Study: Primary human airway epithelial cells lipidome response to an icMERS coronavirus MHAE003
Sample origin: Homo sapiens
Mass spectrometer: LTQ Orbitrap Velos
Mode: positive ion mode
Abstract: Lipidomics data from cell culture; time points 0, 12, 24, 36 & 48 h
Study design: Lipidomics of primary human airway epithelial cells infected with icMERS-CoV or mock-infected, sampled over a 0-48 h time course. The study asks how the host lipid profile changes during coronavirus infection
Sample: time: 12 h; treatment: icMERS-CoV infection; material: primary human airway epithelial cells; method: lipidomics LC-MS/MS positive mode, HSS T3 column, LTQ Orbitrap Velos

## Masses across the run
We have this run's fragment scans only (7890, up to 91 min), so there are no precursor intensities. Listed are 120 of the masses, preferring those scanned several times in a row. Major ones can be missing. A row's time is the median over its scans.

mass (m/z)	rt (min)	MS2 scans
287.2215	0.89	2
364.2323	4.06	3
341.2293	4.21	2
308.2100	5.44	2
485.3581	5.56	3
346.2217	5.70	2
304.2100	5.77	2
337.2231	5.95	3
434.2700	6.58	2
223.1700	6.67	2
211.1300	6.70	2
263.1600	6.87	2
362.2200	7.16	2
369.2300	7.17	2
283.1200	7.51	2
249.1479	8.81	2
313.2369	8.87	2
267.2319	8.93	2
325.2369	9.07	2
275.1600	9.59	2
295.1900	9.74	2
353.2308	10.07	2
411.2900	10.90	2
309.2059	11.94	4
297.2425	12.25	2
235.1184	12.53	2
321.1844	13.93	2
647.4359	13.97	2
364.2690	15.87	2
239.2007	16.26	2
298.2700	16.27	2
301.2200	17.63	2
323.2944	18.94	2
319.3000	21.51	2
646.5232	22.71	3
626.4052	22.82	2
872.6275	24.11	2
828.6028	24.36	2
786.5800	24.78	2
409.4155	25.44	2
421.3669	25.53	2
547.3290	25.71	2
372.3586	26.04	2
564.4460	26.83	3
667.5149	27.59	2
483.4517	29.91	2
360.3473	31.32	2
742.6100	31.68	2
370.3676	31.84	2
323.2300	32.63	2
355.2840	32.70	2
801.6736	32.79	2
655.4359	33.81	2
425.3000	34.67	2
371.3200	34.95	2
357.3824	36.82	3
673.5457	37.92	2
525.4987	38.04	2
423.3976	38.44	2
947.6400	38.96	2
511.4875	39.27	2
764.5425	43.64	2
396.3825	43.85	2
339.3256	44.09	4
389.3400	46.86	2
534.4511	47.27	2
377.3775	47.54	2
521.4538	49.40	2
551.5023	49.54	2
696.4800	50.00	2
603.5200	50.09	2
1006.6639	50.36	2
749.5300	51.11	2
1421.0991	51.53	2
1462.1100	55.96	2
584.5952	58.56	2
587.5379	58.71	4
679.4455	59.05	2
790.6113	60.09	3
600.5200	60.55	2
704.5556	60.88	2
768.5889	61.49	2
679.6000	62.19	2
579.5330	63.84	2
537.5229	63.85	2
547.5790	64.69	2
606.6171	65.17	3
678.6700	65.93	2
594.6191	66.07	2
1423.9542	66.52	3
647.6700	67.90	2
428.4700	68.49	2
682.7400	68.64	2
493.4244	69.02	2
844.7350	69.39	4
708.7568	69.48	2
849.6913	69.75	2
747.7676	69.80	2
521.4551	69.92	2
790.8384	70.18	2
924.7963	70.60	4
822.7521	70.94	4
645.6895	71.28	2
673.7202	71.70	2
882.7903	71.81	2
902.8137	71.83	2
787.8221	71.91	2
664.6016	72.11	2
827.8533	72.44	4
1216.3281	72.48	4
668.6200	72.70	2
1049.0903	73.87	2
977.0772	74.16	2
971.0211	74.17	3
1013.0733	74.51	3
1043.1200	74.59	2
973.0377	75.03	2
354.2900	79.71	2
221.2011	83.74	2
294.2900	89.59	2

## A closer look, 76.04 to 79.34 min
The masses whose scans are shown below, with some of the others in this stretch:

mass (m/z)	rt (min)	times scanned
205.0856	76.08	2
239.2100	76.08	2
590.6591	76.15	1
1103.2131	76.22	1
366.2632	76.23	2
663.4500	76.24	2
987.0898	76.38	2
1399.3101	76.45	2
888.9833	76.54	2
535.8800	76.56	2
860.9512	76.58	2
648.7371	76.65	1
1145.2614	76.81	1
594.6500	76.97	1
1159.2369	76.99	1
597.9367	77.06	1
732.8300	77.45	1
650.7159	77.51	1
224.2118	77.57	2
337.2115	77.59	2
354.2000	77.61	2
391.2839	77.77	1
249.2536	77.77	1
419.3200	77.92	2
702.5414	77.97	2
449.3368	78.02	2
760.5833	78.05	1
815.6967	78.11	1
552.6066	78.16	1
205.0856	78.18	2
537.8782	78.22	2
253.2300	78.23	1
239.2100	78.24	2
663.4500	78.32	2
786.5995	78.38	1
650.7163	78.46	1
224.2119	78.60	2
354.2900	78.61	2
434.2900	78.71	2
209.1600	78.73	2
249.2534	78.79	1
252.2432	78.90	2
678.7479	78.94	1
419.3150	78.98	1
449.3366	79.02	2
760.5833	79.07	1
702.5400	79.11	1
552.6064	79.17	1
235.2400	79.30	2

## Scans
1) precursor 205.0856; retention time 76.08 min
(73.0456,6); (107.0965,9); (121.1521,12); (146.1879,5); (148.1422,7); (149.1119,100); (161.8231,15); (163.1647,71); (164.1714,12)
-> Ion formula C12H13O3+; adduct and structure open. This scan alone may not settle the call. Much of the strong signal is not assigned to this ion.

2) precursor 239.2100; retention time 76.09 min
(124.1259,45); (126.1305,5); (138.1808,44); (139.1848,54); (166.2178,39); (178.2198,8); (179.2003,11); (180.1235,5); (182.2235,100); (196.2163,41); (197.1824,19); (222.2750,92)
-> Ion formula C14H27N2O+; adduct and structure open. This scan alone may not settle the call. Much of the strong signal is not assigned to this ion.

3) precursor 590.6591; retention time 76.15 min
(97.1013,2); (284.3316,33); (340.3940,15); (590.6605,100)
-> Ion formula C41H84N+; adduct and structure open. (p = 0.94). Class: Organonitrogen compounds.
Annotated peaks:
- m/z 97.1013 C7H13+
- m/z 284.3316 C19H42N+
- m/z 340.3940 C23H50N+
- m/z 590.6605 C41H84N+ precursor
Possible structures for C41H84N [M]+ (probability):
- [(Z)-docos-13-enyl]-heptadecyl-dimethylazanium, CCCCCCCCC=CCCCCCCCCCCCC[N+](C)(C)CCCCCCCCCCCCCCCCC, p=20%
- not listed, p=80%

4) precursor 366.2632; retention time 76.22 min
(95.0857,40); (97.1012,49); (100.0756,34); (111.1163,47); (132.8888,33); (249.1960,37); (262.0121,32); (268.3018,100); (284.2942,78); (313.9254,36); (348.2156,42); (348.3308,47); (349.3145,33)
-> Best ion formula, uncertain: C21H36NO4+.

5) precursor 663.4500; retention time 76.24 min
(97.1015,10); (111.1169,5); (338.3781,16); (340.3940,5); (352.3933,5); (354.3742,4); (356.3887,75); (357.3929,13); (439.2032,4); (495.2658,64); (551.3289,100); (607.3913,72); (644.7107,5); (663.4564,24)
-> [M+H]+ of C42H63O4P; best candidate, uncertain: Tris(2,4-di-tert-butylphenyl)phosphate, CC(C)(C)c1ccc(OP(=O)(Oc2ccc(C(C)(C)C)cc2C(C)(C)C)Oc2ccc(C(C)(C)C)cc2C(C)(C)C)c(C(C)(C)C)c1. (p = 0.65).
Annotated peaks:
- m/z 97.1015 C7H13+
- m/z 111.1169 C8H15+
- m/z 439.2032 C26H32O4P+
- m/z 495.2658 C30H40O4P+
- m/z 551.3289 C34H48O4P+
- m/z 607.3913 C38H56O4P+ (loss of C4H8)
- m/z 663.4564 C42H64O4P+ precursor
Possible structures for C42H63O4P [M+H]+ (probability):
- Tris(2,4-di-tert-butylphenyl)phosphate, CC(C)(C)c1ccc(OP(=O)(Oc2ccc(C(C)(C)C)cc2C(C)(C)C)Oc2ccc(C(C)(C)C)cc2C(C)(C)C)c(C(C)(C)C)c1, p=65%
- not listed, p=35%

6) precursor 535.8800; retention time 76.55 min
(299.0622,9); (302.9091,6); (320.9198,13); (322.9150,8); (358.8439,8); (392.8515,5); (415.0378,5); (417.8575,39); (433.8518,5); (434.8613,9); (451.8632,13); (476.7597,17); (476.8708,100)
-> Reads as inorganic or metal-containing ion. (p = 0.80)

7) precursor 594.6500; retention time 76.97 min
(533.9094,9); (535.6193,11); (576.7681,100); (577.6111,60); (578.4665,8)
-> Reads as inorganic or metal-containing ion. (p = 0.65)

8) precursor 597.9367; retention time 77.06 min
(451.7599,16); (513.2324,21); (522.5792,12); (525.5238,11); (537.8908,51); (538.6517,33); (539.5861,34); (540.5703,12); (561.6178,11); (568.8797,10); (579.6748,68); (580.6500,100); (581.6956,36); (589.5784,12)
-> Reads as inorganic or metal-containing ion. (p = 0.65)

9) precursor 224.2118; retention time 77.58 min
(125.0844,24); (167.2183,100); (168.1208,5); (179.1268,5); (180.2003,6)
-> Ion formula C13H26N3+; adduct and structure open. This scan alone may not settle the call. Much of the strong signal is not assigned to this ion.

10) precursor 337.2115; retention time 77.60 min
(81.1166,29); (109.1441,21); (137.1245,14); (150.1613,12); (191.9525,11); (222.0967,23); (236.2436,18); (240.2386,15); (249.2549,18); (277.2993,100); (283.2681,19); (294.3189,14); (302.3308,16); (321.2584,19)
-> Best ion formula, uncertain: C18H29N2O4+. This scan alone may not settle the call. Much of the strong signal is not assigned to this ion.

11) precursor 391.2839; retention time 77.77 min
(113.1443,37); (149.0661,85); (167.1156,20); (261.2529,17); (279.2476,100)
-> Best ion formula, uncertain: C24H39O4+. This scan alone may not settle the call. Much of the strong signal is not assigned to this ion.

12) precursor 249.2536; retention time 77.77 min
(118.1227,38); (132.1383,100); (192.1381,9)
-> Low-mass fragments fit 132.1383 C7H18NO+, 118.1227 C6H16NO+.

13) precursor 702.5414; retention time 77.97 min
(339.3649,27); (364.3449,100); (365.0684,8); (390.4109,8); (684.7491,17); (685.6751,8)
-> Ion formula C39H77NO7P+; adduct and structure open. This scan alone may not settle the call. Much of the strong signal is not assigned to this ion.

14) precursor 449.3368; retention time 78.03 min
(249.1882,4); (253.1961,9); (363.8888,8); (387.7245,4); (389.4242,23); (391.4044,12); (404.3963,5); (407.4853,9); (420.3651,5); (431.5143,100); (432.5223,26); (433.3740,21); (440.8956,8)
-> Best ion formula, uncertain: C26H45N2O4+. This scan alone may not settle the call. Much of the strong signal is not assigned to this ion.

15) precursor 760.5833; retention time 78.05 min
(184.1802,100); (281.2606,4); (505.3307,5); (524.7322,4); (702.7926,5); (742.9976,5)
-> Best ion formula, uncertain: C42H83NO8P+. This scan alone may not settle the call. Much of the strong signal is not assigned to this ion.

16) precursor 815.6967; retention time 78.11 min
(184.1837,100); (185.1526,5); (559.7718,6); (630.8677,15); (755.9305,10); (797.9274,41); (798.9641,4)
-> Best ion formula, uncertain: C47H96N2O6P+. This scan alone may not settle the call.

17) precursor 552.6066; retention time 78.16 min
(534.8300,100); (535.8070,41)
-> Best ion formula, uncertain: C37H78NO+. This scan alone may not settle the call.

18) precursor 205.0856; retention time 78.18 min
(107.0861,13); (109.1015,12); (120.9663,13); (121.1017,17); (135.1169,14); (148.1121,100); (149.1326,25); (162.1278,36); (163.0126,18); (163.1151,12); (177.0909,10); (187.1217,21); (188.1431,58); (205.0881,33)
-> Best ion formula, uncertain: C12H13O3+. This scan alone may not settle the call.

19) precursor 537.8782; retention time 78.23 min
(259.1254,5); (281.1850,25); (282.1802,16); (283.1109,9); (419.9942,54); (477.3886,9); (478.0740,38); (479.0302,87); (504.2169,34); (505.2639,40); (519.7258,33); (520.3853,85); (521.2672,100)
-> Reads as inorganic or metal-containing ion. This scan alone may not settle the call. (p = 0.78)

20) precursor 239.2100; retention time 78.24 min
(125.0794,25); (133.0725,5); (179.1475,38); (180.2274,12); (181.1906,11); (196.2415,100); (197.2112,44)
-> Ion formula C14H27N2O+; adduct and structure open. This scan alone may not settle the call. Much of the strong signal is not assigned to this ion.

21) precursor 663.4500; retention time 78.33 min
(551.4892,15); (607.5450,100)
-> Ion formula C42H64O4P+; adduct and structure open. This scan alone may not settle the call. Much of the strong signal is not assigned to this ion.

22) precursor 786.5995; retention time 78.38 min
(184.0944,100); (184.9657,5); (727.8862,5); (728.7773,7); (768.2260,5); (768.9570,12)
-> Best ion formula, uncertain: C44H85NO8P+. This scan alone may not settle the call.

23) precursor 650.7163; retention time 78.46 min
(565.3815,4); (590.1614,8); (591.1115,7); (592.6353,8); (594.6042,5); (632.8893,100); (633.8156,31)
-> Reads as inorganic or metal-containing ion. (p = 0.65)

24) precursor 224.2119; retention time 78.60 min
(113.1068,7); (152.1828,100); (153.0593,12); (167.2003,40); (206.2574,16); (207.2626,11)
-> Ion formula C13H26N3+; adduct and structure open. This scan alone may not settle the call. Much of the strong signal is not assigned to this ion.

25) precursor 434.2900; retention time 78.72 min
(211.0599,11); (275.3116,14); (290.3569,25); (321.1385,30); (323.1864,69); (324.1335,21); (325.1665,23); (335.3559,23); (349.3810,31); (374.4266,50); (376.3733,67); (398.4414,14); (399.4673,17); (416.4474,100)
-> Best ion formula, uncertain: C25H40NO5+. This scan alone may not settle the call. Much of the strong signal is not assigned to this ion.

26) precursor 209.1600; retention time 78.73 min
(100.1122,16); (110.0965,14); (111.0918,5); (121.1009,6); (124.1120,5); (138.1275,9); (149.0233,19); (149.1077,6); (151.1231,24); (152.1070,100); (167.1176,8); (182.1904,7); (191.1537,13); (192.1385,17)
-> Not annotated.

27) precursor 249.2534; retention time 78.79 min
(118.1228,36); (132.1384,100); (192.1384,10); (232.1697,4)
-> Low-mass fragments fit 132.1384 C7H18NO+, 118.1228 C6H16NO+.

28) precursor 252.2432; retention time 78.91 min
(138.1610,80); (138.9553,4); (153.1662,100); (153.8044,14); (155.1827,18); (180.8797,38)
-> Ion formula C15H30N3+; adduct and structure open. This scan alone may not settle the call. Much of the strong signal is not assigned to this ion.

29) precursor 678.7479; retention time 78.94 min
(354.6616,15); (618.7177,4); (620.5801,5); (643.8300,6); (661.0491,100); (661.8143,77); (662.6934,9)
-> Reads as inorganic or metal-containing ion. This scan alone may not settle the call. (p = 0.77)

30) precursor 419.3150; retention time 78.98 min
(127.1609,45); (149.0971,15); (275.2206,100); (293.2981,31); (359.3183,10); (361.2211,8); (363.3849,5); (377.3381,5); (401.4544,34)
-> Best ion formula, uncertain: C26H43O4+.

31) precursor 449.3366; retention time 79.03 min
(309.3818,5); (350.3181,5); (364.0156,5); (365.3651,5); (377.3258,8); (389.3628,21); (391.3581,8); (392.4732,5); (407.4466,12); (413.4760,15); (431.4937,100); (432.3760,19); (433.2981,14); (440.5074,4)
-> Best ion formula, uncertain: C26H45N2O4+. This scan alone may not settle the call. Much of the strong signal is not assigned to this ion.

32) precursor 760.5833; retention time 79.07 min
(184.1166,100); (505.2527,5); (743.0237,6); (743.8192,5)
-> Best ion formula, uncertain: C42H83NO8P+. This scan alone may not settle the call. Much of the strong signal is not assigned to this ion.

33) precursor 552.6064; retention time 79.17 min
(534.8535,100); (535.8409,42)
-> Reads as inorganic or metal-containing ion. This scan alone may not settle the call. (p = 0.78)

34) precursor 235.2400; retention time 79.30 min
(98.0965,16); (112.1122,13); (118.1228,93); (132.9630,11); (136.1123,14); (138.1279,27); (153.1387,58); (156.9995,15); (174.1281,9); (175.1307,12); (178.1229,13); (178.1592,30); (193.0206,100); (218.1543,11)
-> Possibly a dimer of the ion at 118.1228. Low-mass fragments fit 118.1228 C6H16NO+.

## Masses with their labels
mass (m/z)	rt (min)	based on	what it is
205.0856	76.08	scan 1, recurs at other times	probably C12H13O3+ (the spectrum may be mixed) (perhaps background, or a peak's tail)
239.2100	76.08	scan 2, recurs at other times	probably C14H27N2O+ (the spectrum may be mixed) (perhaps background, or a peak's tail)
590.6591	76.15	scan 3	C41H84N+
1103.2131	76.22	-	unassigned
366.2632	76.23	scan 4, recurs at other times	tentatively C21H36NO4+ (perhaps background, or a peak's tail)
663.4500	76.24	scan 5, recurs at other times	tentatively Tris(2,4-di-tert-butylphenyl)phosphate, C42H63O4P [M+H]+, usually a lab contaminant (perhaps background, or a peak's tail)
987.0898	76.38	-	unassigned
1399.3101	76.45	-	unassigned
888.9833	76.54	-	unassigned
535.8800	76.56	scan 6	probably an inorganic or metal-containing ion
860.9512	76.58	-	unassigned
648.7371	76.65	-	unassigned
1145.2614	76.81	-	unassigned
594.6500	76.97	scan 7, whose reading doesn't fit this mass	unassigned
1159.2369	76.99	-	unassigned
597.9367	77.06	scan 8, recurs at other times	probably an inorganic or metal-containing ion (perhaps background, or a peak's tail)
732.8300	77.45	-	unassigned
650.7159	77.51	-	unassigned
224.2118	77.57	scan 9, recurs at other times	probably C13H26N3+ (the spectrum may be mixed) (perhaps background, or a peak's tail)
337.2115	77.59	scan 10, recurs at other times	tentatively C18H29N2O4+ (the spectrum may be mixed) (perhaps background, or a peak's tail)
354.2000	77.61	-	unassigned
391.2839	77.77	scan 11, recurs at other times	tentatively C24H39O4+ (the spectrum may be mixed) (perhaps background, or a peak's tail)
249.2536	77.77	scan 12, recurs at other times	unassigned (perhaps background, or a peak's tail)
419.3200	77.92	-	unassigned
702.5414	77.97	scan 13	probably C39H77NO7P+ (the spectrum may be mixed)
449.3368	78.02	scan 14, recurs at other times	tentatively C26H45N2O4+ (the spectrum may be mixed) (perhaps background, or a peak's tail)
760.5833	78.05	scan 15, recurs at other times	tentatively C42H83NO8P+ (the spectrum may be mixed) (perhaps background, or a peak's tail)
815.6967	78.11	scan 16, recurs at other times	tentatively C47H96N2O6P+ (perhaps background, or a peak's tail)
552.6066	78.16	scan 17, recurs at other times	tentatively C37H78NO+ (perhaps background, or a peak's tail)
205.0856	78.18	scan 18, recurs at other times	tentatively C12H13O3+ (perhaps background, or a peak's tail)
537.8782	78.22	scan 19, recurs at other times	probably an inorganic or metal-containing ion (perhaps background, or a peak's tail)
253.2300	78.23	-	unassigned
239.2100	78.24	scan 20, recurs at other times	probably C14H27N2O+ (the spectrum may be mixed) (perhaps background, or a peak's tail)
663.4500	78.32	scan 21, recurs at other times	probably C42H64O4P+ (the spectrum may be mixed) (perhaps background, or a peak's tail)
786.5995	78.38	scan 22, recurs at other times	tentatively C44H85NO8P+ (perhaps background, or a peak's tail)
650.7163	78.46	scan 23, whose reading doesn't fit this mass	unassigned
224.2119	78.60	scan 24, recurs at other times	probably C13H26N3+ (the spectrum may be mixed) (perhaps background, or a peak's tail)
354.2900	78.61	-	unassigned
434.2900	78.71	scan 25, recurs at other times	tentatively C25H40NO5+ (the spectrum may be mixed) (perhaps background, or a peak's tail)
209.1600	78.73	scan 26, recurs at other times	unassigned (perhaps background, or a peak's tail)
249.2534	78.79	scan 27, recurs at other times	unassigned (perhaps background, or a peak's tail)
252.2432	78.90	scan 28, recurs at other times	probably C15H30N3+ (the spectrum may be mixed) (perhaps background, or a peak's tail)
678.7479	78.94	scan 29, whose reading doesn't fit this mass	unassigned
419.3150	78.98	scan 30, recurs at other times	tentatively C26H43O4+ (perhaps background, or a peak's tail)
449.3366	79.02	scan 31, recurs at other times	tentatively C26H45N2O4+ (the spectrum may be mixed) (perhaps background, or a peak's tail)
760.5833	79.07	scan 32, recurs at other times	tentatively C42H83NO8P+ (the spectrum may be mixed) (perhaps background, or a peak's tail)
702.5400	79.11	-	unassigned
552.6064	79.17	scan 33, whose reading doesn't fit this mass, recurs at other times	unassigned (perhaps background, or a peak's tail)
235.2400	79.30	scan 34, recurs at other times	unassigned (perhaps background, or a peak's tail)